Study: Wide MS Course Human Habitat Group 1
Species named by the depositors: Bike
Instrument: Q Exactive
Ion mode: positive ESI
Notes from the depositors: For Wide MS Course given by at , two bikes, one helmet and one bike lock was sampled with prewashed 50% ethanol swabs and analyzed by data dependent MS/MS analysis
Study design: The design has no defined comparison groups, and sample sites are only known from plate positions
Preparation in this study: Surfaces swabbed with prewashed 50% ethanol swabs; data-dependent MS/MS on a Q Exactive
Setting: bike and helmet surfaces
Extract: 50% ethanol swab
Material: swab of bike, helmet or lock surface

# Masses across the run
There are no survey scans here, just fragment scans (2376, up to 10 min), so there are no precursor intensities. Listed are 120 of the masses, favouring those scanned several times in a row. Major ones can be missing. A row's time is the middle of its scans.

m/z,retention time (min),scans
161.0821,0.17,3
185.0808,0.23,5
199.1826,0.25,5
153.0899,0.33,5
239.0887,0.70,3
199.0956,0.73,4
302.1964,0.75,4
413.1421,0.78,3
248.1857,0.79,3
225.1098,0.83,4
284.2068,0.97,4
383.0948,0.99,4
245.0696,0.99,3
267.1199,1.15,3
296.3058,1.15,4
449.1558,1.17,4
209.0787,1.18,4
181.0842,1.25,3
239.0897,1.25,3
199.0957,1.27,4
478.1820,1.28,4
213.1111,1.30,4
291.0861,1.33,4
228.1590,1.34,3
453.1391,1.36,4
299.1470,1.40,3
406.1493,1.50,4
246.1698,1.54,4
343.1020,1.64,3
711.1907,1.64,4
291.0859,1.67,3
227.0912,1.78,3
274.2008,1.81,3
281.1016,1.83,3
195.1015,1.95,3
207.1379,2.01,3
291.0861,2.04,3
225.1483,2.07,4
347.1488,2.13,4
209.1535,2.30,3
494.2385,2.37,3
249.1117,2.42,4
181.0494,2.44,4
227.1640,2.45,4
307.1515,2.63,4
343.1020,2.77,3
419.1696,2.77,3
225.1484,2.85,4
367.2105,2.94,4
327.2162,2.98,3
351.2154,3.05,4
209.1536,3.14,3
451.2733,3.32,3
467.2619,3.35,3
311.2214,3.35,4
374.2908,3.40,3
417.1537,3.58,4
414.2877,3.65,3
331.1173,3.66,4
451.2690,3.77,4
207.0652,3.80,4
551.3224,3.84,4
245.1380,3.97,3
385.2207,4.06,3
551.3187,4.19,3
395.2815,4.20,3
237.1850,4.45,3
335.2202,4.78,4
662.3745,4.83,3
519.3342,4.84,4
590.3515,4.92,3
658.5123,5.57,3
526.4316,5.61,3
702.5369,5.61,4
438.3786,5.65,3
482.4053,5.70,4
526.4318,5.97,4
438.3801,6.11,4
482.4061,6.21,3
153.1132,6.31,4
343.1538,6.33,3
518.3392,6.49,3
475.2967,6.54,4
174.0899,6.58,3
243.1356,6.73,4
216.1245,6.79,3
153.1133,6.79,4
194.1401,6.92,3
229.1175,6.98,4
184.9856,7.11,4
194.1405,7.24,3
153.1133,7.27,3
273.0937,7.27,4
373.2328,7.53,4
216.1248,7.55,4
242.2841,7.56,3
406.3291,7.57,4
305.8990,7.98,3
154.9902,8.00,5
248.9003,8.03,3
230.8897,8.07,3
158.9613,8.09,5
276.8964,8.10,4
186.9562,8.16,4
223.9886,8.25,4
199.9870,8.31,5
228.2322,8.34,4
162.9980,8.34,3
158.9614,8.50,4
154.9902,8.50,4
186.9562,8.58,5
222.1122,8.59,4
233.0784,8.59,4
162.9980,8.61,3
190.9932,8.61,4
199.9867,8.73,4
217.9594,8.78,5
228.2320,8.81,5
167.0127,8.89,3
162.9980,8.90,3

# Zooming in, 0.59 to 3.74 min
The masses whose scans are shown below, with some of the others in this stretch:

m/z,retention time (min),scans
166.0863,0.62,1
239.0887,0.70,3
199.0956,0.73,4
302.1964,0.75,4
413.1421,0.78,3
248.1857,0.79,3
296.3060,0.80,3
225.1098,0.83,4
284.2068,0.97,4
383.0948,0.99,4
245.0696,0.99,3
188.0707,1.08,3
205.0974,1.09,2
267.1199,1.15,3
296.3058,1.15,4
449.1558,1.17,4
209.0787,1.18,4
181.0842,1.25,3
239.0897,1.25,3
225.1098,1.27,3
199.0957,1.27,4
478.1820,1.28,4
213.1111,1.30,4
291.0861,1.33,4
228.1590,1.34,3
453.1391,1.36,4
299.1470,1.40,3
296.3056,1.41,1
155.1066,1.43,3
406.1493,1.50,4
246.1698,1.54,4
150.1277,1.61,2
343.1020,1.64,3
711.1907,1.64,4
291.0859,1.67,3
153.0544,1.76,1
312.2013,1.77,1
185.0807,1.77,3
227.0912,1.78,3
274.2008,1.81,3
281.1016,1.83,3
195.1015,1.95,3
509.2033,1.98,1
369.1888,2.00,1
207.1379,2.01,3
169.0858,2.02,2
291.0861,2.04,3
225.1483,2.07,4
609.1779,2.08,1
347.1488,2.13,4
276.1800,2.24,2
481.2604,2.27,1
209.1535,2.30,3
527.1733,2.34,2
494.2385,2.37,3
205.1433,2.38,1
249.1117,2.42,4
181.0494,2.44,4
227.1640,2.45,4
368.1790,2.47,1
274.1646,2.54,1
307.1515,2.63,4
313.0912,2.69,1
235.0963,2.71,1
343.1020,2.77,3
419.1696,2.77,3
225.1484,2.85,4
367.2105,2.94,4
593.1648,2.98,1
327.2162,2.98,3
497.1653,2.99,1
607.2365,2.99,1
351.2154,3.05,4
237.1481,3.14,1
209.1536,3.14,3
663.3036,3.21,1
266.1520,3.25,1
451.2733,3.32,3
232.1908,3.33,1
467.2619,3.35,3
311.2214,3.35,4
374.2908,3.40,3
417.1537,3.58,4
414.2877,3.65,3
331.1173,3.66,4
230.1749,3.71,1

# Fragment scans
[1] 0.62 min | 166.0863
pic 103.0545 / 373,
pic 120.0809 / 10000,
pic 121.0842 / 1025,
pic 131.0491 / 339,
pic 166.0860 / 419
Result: Composition C9H12NO2+; not identified further. (p = 1.00).
Assigned peaks: 120.0809 C8H10N+ (loss of CH2O2); 166.0860 C9H12NO2+ precursor

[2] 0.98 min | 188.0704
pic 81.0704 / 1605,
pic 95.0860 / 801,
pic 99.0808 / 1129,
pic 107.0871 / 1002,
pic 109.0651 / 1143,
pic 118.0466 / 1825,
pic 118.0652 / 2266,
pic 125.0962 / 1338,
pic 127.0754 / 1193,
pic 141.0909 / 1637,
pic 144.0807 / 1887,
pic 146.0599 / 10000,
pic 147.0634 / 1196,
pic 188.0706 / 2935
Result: Composition C11H10NO2+; not identified further. (p = 1.00).
Assigned peaks: 118.0652 C8H8N+ (loss of C3H2O2); 144.0807 C10H10N+ (loss of CO2); 146.0599 C9H8NO+ (loss of C2H2O); 188.0706 C11H10NO2+ precursor

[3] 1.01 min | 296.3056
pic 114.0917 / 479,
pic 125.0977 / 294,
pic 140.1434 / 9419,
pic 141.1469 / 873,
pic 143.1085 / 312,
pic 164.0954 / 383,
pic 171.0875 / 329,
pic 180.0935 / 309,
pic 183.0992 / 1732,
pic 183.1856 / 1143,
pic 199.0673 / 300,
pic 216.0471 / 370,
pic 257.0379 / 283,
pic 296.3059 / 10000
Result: Composition C18H38N3+; not identified further. (p = 0.92).
Assigned peaks: 140.1434 C9H18N+ (loss of C9H20N2); 183.1856 C11H23N2+ (loss of C7H15N); 296.3059 C18H38N3+ precursor

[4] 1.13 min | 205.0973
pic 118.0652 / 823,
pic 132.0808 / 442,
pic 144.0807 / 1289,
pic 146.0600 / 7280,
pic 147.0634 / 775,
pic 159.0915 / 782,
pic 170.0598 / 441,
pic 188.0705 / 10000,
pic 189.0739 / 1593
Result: Level 2: Tryptophan | C11H12N2O2 | [M+H]+ | NC(Cc1c[nH]c2ccccc12)C(=O)O The spectrum does not separate it from O=C(O)CNCc1c[nH]c2ccccc12.
Assigned peaks: 118.0652 C8H8N+ (loss of C3H5NO2); 132.0808 C9H10N+ (loss of C2H3NO2); 144.0807 C10H10N+ (loss of CH3NO2); 146.0600 C9H8NO+ (loss of C2H5NO); 159.0915 C10H11N2+ (loss of CH2O2); 170.0598 C11H8NO+ (loss of H2O + NH3); 188.0705 C11H10NO2+ (loss of NH3)

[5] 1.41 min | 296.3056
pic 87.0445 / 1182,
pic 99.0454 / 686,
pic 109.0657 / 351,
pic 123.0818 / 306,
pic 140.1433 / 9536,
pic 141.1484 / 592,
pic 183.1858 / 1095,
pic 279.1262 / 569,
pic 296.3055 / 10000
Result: Composition C18H38N3+; not identified further. (p = 0.98).
Assigned peaks: 140.1433 C9H18N+ (loss of C9H20N2); 183.1858 C11H23N2+ (loss of C7H15N); 296.3055 C18H38N3+ precursor

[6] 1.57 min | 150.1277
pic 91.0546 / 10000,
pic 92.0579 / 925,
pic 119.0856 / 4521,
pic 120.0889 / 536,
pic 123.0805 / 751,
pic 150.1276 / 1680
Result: Composition C10H16N+; not identified further. (p = 1.00).
Assigned peaks: 91.0546 C7H7+ (loss of C3H9N); 119.0856 C9H11+ (loss of CH5N); 150.1276 C10H16N+ precursor

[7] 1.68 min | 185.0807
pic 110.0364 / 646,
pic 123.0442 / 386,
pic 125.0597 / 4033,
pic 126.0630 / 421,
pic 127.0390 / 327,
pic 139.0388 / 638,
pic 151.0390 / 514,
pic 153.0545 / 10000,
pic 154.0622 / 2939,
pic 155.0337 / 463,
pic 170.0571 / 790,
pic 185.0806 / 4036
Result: Neutral formula C9H12O4 ([M+H]+); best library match 3,4,5-Trimethoxyphenol, SMILES COc1cc(O)cc(OC)c1OC. Regioisomers cannot be ruled out by MS2.
Assigned peaks: 123.0442 C7H7O2+ (loss of C2H6O2); 125.0597 C7H9O2+ (loss of C2H4O2); 127.0390 C6H7O3+ (loss of C3H6O); 139.0388 C7H7O3+ (loss of C2H6O); 153.0545 C8H9O3+ (loss of CH4O); 154.0622 C8H10O3+•; 155.0337 C7H7O4+ (loss of C2H6); 185.0806 C9H13O4+ precursor

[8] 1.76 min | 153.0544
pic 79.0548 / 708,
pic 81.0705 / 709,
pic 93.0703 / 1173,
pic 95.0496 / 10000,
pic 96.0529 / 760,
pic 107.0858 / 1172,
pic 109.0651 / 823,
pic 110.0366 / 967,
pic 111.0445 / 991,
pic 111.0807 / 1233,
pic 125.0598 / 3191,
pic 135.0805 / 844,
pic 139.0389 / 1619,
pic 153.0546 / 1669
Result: Composition C8H9O3+; not identified further. May be an in-source fragment. (p = 1.00).
Assigned peaks: 79.0548 C6H7+ (loss of C2H2O3); 81.0705 C6H9+ (loss of C2O3); 95.0496 C6H7O+ (loss of C2H2O2); 109.0651 C7H9O+ (loss of CO2); 111.0445 C6H7O2+ (loss of C2H2O); 125.0598 C7H9O2+ (loss of CO); 139.0389 C7H7O3+ (loss of CH2); 153.0546 C8H9O3+ precursor

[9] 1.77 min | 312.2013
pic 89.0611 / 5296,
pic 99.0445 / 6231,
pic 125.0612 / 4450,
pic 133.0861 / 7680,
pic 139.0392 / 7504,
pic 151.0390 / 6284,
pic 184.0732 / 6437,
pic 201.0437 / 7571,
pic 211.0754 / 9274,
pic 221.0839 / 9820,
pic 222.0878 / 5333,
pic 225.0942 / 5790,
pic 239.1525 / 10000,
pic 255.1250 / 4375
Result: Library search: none. No confident formula. Small ions: 99.0445 C5H7O2+.

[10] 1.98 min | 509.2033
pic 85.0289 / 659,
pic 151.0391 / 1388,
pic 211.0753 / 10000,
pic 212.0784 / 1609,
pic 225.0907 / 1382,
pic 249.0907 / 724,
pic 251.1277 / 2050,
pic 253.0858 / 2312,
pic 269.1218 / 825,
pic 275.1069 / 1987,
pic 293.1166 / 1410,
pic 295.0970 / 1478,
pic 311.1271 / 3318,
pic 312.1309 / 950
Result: Ion C25H33O11+, likely [M+H]+ of C25H32O11; structure open. (p = 0.93).
Assigned peaks: 85.0289 C4H5O2+; 151.0391 C8H7O3+; 211.0753 C14H11O2+; 225.0907 C15H13O2+; 249.0907 C17H13O2+; 251.1277 C14H19O4+; 253.0858 C16H13O3+; 275.1069 C19H15O2+; 311.1271 C19H19O4+ (loss of C6H14O7)

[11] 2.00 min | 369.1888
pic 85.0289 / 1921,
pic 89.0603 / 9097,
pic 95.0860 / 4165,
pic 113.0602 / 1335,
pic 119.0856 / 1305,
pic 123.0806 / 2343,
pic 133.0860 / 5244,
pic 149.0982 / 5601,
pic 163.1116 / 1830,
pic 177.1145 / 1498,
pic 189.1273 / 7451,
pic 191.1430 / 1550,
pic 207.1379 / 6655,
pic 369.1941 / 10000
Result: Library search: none. No confident formula. Small ions: 163.1116 C11H15O+, 119.0856 C9H11+, 113.0602 C6H9O2+, 95.0860 C7H11+, 89.0603 C4H9O2+, 85.0289 C4H5O2+. Often a marker: 89.0603 (polyethylene glycol unit); isomers are possible.

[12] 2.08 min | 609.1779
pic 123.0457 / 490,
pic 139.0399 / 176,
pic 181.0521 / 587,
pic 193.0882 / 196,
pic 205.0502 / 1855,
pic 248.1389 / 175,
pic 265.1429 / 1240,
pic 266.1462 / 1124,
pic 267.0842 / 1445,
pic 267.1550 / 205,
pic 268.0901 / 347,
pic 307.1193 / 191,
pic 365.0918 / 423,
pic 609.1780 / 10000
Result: Ion C26H34NaO15+, likely [M+Na]+ of C26H34O15; structure open. (p = 0.93). Class: Tannins.
Structure candidates for C26H34O15 [M+Na]+, most likely first: 31% COc1cc(C(=O)OCC2OC(OC(CO)C(O)c3cc(OC)c(O)c(OC)c3)C(O)C(O)C2O)cc(OC)c1O; 11% COc1cc(C(=O)OCC2OC(Oc3c(OC)cc(C(O)C(O)CO)cc3OC)C(O)C(O)C2O)cc(OC)c1O (in silico); 58% something else
Assigned peaks: 139.0399 C7H7O3+; 205.0502 C11H9O4+; 265.1429 C15H21O4+; 267.0842 C11H16NaO6+; 365.0918 C10H21O14+; 609.1780 C26H34NaO15+ precursor

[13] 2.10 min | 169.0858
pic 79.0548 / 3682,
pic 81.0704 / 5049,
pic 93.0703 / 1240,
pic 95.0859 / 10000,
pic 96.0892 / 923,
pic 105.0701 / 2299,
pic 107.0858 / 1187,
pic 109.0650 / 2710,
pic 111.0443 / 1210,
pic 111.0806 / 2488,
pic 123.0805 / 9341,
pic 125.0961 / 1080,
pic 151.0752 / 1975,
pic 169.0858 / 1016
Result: Level 3: related to the [M+H]+ ion of Terrein, CCCC1CC(=O)C(=O)C1=O, with +CH2 (+14.0157 Da). That gives C9H12O3 ([M+H]+). The scaffold is a hypothesis.
Assigned peaks: 79.0548 C6H7+ (loss of C3H6O3); 81.0704 C6H9+ (loss of C3H4O3); 93.0703 C7H9+ (loss of C2H4O3); 95.0859 C7H11+ (loss of C2H2O3); 105.0701 C8H9+ (loss of CH2O2 + H2O); 107.0858 C8H11+ (loss of CH2O3); 109.0650 C7H9O+ (loss of C2H4O2); 111.0443 C6H7O2+ (loss of C3H6O); 111.0806 C7H11O+ (loss of C2H2O2); 151.0752 C9H11O2+ (loss of H2O); 169.0858 C9H13O3+ precursor

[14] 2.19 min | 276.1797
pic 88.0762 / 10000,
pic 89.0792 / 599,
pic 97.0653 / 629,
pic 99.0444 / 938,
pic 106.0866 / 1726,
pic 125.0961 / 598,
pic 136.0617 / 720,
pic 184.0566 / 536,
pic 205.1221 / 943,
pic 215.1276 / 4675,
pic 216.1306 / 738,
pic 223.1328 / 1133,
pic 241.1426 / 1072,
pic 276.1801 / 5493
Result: Ion C13H26NO5+, likely [M+H]+ of C13H25NO5; structure open. (p = 0.90).
Structure candidates for C13H25NO5 [M+H]+, most likely first: 20% O=C(O)CCCCCCCC(=O)OCCNCCO (in silico); 80% something else
Assigned peaks: 88.0762 C4H10NO+ (loss of C9H16O4); 97.0653 C6H9O+ (loss of C7H17NO4); 99.0444 C5H7O2+ (loss of C8H19NO3); 106.0866 C4H12NO2+ (loss of C9H14O3); 205.1221 C13H17O2+; 215.1276 C11H19O4+ (loss of C2H7NO); 223.1328 C13H19O3+ (loss of 2 H2O + NH3); 241.1426 C13H21O4+ (loss of H2O + NH3); 276.1801 C13H26NO5+ precursor

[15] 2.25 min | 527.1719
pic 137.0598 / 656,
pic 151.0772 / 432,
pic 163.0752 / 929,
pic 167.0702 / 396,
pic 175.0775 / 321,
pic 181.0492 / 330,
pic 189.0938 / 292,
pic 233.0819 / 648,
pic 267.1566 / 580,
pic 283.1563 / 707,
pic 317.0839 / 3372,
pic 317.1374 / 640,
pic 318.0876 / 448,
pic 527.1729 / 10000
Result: Ion C22H32NaO13+, likely [M+Na]+ of C22H32O13; structure open. (p = 0.96).
Structure candidates for C22H32O13 [M+Na]+, most likely first: 17% COc1cc(C=CCO)cc(OC)c1OC1OC(COC2OCC(O)(CO)C2O)C(O)C(O)C1O; 83% something else
Assigned peaks: 137.0598 C8H9O2+; 163.0752 C10H11O2+; 167.0702 C9H11O3+; 181.0492 C9H9O4+; 233.0819 C13H13O4+; 267.1566 C13H24NaO4+; 317.0839 C11H18NaO9+; 527.1729 C22H32NaO13+ precursor

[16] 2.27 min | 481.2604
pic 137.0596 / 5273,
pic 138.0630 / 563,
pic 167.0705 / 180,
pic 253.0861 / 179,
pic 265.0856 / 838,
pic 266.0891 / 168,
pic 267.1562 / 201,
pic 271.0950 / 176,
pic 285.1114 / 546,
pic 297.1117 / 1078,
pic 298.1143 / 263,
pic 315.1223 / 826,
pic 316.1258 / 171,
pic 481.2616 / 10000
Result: Ion formula probably C20H42NaO11+. This ion alone may not settle the call. (p = 0.53).
Assigned peaks: 137.0596 C8H9O2+; 481.2616 C20H42NaO11+ precursor

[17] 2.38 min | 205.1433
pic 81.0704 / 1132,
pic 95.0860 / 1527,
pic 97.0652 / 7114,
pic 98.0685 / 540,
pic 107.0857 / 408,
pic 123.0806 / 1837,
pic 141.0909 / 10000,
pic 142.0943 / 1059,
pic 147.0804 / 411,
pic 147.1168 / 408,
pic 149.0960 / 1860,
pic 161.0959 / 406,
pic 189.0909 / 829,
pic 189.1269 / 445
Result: Ion C10H21O4+, likely [M+H]+ of C10H20O4; structure open. (p = 0.96).
Assigned peaks: 81.0704 C6H9+; 95.0860 C7H11+; 97.0652 C6H9O+; 107.0857 C8H11+; 141.0909 C8H13O2+

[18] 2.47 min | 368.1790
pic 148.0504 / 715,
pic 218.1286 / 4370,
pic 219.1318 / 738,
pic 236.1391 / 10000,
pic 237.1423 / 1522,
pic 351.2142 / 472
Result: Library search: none. Tentative formulas, best first: C15H27N3NaO6+, score 0.09.

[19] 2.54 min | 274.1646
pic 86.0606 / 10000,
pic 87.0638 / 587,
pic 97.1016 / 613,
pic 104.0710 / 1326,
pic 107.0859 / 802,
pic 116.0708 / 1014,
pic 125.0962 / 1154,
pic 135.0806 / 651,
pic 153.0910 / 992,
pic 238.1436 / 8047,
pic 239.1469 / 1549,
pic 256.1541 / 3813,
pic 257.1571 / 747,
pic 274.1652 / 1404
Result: Ion C13H24NO5+, likely [M+H]+ of C13H23NO5; structure open. (p = 0.92).
Structure candidates for C13H23NO5 [M+H]+, most likely first: 21% 9-(3-carboxypropylamino)-9-oxononanoic acid, O=C(O)CCCCCCCC(=O)NCCCC(=O)O (in silico); 79% something else
Assigned peaks: 86.0606 C4H8NO+ (loss of C9H16O4); 97.1016 C7H13+ (loss of C6H11NO5); 104.0710 C4H10NO2+ (loss of C9H14O3); 107.0859 C8H11+ (loss of C5H13NO5); 116.0708 C5H10NO2+ (loss of C8H14O3); 238.1436 C13H20NO3+ (loss of 2 H2O); 256.1541 C13H22NO4+ (loss of H2O); 274.1652 C13H24NO5+ precursor

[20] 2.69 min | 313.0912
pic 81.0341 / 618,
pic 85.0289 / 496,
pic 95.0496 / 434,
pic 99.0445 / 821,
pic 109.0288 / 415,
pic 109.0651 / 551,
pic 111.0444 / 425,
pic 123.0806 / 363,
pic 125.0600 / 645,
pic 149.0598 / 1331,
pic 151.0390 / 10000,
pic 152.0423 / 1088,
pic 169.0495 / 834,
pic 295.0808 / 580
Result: Composition C14H17O8+; not identified further. (p = 0.98).
Assigned peaks: 81.0341 C5H5O+; 85.0289 C4H5O2+; 95.0496 C6H7O+; 99.0445 C5H7O2+; 109.0288 C6H5O2+; 109.0651 C7H9O+; 111.0444 C6H7O2+; 125.0600 C7H9O2+ (loss of C7H8O6); 149.0598 C9H9O2+ (loss of C5H8O6); 151.0390 C8H7O3+ (loss of C6H10O5); 169.0495 C8H9O4+ (loss of C6H8O4); 295.0808 C14H15O7+ (loss of H2O)

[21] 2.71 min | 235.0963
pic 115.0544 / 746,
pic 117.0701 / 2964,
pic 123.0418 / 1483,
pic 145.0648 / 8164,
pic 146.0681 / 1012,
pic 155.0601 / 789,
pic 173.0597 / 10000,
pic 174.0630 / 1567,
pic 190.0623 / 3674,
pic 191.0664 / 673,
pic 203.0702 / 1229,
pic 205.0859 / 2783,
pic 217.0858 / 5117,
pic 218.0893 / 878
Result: Composition C13H15O4+; not identified further. (p = 1.00).
Assigned peaks: 115.0544 C9H7+ (loss of C4H8O4); 117.0701 C9H9+ (loss of C4H6O4); 145.0648 C10H9O+ (loss of C3H6O3); 173.0597 C11H9O2+ (loss of C2H6O2); 190.0623 C11H10O3+•; 203.0702 C12H11O3+ (loss of CH4O); 205.0859 C12H13O3+ (loss of CH2O); 217.0858 C13H13O3+ (loss of H2O)

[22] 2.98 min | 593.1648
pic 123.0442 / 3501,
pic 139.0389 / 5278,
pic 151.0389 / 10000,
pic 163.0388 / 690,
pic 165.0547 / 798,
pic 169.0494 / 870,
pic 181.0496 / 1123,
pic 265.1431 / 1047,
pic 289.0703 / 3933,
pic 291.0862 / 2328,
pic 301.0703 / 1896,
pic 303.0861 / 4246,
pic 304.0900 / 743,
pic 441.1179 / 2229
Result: Ion C31H29O12+, likely [M+H]+ of C31H28O12; structure open. (p = 0.97). Class: Flavonoids.
Structure candidates for C31H28O12 [M+H]+, most likely first: 10% 8,8'-Methylenebiscatechin, Oc1ccc(C2Oc3c(Cc4c(O)cc(O)c5c4OC(c4ccc(O)c(O)c4)C(O)C5)c(O)cc(O)c3CC2O)cc1O; 9% Oc1ccc(C2Oc3cc(O)c(Cc4c(O)cc(O)c5c4OC(c4ccc(O)c(O)c4)C(O)C5)c(O)c3CC2O)cc1O; 8% Oc1ccc(C2Oc3cc(O)c(Cc4c(O)cc5c(c4O)CC(O)C(c4ccc(O)c(O)c4)O5)c(O)c3CC2O)cc1O; 73% something else
Assigned peaks: 123.0442 C7H7O2+; 139.0389 C7H7O3+; 151.0389 C8H7O3+; 163.0388 C9H7O3+; 165.0547 C9H9O3+; 169.0494 C8H9O4+; 181.0496 C9H9O4+; 265.1431 C15H21O4+; 289.0703 C15H13O6+; 291.0862 C15H15O6+; 301.0703 C16H13O6+; 303.0861 C16H15O6+; 441.1179 C23H21O9+ (loss of C8H8O3)

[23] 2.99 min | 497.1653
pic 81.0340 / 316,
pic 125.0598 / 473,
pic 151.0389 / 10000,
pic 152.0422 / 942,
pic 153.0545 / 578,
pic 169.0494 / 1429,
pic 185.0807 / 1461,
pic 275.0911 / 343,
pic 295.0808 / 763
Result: Composition C23H29O12+; not identified further. (p = 1.00). Class: Tannins.
Assigned peaks: 125.0598 C7H9O2+; 151.0389 C8H7O3+; 153.0545 C8H9O3+; 169.0494 C8H9O4+; 185.0807 C9H13O4+; 295.0808 C14H15O7+

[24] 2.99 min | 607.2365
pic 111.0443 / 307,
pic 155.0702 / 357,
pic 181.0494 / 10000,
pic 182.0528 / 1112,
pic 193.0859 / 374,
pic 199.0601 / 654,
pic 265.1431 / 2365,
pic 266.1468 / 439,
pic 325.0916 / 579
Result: Composition C30H39O13+; not identified further. (p = 0.98).
Assigned peaks: 181.0494 C9H9O4+; 199.0601 C9H11O5+; 265.1431 C15H21O4+; 325.0916 C15H17O8+

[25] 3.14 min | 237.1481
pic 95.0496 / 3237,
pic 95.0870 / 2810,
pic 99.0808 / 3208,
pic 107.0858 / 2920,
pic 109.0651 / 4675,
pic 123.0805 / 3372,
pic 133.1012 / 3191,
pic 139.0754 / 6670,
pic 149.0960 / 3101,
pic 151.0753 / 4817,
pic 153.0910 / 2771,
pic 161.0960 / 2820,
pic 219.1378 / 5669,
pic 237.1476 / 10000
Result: Composition C14H21O3+; not identified further. (p = 1.00).
Assigned peaks: 95.0496 C6H7O+ (loss of C8H14O2); 99.0808 C6H11O+ (loss of C8H10O2); 107.0858 C8H11+ (loss of C6H10O3); 109.0651 C7H9O+ (loss of C7H12O2); 139.0754 C8H11O2+ (loss of C6H10O); 151.0753 C9H11O2+ (loss of C5H10O); 161.0960 C11H13O+ (loss of C3H8O2); 219.1378 C14H19O2+ (loss of H2O); 237.1476 C14H21O3+ precursor

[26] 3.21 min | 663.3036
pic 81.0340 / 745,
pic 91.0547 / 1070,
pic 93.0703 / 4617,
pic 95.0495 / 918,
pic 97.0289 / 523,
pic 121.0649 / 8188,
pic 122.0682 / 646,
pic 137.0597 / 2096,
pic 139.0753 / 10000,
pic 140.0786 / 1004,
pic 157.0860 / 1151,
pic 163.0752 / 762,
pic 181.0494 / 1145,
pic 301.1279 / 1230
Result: Composition C34H47O13+; not identified further. (p = 0.93).
Assigned peaks: 81.0340 C5H5O+; 91.0547 C7H7+; 93.0703 C7H9+; 95.0495 C6H7O+; 97.0289 C5H5O2+; 121.0649 C8H9O+; 137.0597 C8H9O2+; 139.0753 C8H11O2+; 157.0860 C8H13O3+; 163.0752 C10H11O2+; 181.0494 C9H9O4+; 301.1279 C14H21O7+

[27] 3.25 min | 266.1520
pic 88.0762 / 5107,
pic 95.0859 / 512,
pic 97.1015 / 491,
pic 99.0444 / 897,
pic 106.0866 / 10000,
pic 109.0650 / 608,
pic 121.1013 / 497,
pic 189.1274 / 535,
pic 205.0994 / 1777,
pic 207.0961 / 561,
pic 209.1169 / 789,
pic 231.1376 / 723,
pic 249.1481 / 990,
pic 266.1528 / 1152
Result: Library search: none. No confident formula. Small ions: 109.0650 C7H9O+, 106.0866 C4H12NO2+, 99.0444 C5H7O2+, 95.0859 C7H11+, 88.0762 C4H10NO+.

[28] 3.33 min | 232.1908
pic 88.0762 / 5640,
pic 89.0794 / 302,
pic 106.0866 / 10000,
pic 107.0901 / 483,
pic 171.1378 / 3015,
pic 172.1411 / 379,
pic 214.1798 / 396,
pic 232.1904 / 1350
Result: [M+H]+ of C12H25NO3, probably N,N-bis(2-hydroxyethyl)octanamide, CCCCCCCC(=O)N(CCO)CCO. (p = 0.78).
Structure candidates for C12H25NO3 [M+H]+, most likely first: 78% N,N-bis(2-hydroxyethyl)octanamide, CCCCCCCC(=O)N(CCO)CCO; 22% something else
Assigned peaks: 88.0762 C4H10NO+ (loss of C8H16O2); 106.0866 C4H12NO2+ (loss of C8H14O); 171.1378 C10H19O2+ (loss of C2H7NO); 232.1904 C12H26NO3+ precursor

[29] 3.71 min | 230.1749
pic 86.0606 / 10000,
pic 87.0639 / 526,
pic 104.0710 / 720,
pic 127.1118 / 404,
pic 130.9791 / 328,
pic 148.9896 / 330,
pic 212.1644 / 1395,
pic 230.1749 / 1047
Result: Ion C12H24NO3+, likely [M+H]+ of C12H23NO3; structure open. (p = 0.95).
Structure candidates for C12H23NO3 [M+H]+, most likely first: 23% GABA-C8:0, CCCCCCCC(=O)NCCCC(=O)O; 4% Gly-C10:0, CCCCCCCCCC(=O)NCC(=O)O; 73% something else
Assigned peaks: 86.0606 C4H8NO+ (loss of C8H16O2); 104.0710 C4H10NO2+ (loss of C8H14O); 127.1118 C8H15O+ (loss of C4H9NO2); 212.1644 C12H22NO2+ (loss of H2O); 230.1749 C12H24NO3+ precursor

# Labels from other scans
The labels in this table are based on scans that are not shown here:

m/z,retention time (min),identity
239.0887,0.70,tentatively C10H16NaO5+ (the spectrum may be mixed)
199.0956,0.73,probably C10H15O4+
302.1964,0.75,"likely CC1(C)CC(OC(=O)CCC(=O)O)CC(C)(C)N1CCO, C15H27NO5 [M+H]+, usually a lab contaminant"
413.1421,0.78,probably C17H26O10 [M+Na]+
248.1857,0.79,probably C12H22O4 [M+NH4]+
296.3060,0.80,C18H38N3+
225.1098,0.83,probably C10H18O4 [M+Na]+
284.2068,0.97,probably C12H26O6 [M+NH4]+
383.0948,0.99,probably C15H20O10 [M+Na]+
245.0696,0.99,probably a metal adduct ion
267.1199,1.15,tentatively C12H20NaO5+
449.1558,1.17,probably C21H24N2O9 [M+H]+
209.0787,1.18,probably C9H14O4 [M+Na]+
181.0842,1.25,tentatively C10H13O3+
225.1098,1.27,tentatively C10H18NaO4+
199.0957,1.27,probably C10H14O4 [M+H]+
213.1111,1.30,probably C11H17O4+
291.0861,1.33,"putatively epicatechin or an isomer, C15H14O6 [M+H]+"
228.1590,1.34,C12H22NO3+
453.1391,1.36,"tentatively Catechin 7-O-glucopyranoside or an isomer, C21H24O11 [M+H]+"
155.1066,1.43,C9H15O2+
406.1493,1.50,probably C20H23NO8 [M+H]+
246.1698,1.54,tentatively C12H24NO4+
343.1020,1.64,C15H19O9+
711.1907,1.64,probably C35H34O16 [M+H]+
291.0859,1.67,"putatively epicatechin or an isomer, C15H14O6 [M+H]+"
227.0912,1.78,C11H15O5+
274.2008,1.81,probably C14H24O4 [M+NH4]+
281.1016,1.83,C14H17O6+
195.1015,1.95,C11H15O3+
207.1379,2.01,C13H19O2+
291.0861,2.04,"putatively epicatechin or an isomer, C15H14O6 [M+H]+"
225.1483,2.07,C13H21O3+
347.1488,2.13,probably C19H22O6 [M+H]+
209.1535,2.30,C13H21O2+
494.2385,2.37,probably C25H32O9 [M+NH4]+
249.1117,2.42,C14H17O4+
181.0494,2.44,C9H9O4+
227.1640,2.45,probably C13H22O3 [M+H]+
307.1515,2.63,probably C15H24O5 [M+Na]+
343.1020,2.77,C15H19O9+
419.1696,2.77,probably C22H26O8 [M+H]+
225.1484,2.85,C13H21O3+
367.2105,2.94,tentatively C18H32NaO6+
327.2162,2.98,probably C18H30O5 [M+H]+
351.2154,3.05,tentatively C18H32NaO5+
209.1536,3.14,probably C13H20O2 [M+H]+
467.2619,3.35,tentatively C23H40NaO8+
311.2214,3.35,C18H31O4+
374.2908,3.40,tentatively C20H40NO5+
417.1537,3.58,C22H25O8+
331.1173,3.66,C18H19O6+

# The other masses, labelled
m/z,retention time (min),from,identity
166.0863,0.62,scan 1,C9H12NO2+
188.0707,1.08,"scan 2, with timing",probably [M+H-NH3]+ of the molecule that gives 205.0974 (putatively Tryptophan or an isomer)
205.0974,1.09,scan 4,"putatively Tryptophan or an isomer, C11H12N2O2 [M+H]+"
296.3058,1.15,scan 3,C18H38N3+
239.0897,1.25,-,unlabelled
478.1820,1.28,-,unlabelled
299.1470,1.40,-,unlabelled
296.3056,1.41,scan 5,C18H38N3+
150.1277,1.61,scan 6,C10H16N+
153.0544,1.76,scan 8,C8H9O3+
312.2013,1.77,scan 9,unlabelled
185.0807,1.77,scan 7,"putatively 3,4,5-Trimethoxyphenol, C9H12O4 [M+H]+"
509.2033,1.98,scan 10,probably C25H32O11 [M+H]+
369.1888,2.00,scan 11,unlabelled
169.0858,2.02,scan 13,probably C9H12O3 [M+H]+
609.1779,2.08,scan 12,probably C26H34O15 [M+Na]+
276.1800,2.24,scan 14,probably C13H25NO5 [M+H]+
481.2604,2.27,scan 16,tentatively C20H42NaO11+
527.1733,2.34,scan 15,probably C22H32O13 [M+Na]+
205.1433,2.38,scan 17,probably C10H20O4 [M+H]+
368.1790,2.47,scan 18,unlabelled
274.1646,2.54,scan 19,probably C13H23NO5 [M+H]+
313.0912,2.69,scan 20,C14H17O8+
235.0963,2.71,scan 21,C13H15O4+
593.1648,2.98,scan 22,probably C31H28O12 [M+H]+
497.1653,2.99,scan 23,C23H29O12+
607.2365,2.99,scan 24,C30H39O13+
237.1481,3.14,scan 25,C14H21O3+
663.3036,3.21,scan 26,C34H47O13+
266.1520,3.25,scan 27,unlabelled
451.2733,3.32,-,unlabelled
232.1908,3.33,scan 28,"likely N,N-bis(2-hydroxyethyl)octanamide, C12H25NO3 [M+H]+, usually a lab contaminant"
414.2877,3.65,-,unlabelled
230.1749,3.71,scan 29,probably C12H23NO3 [M+H]+

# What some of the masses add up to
- At 1.09 min, 2 masses probably come from one molecule, putatively Tryptophan or an isomer (C11H12N2O2): 205.0974 [M+H]+ and 188.0707 [M+H-NH3]+.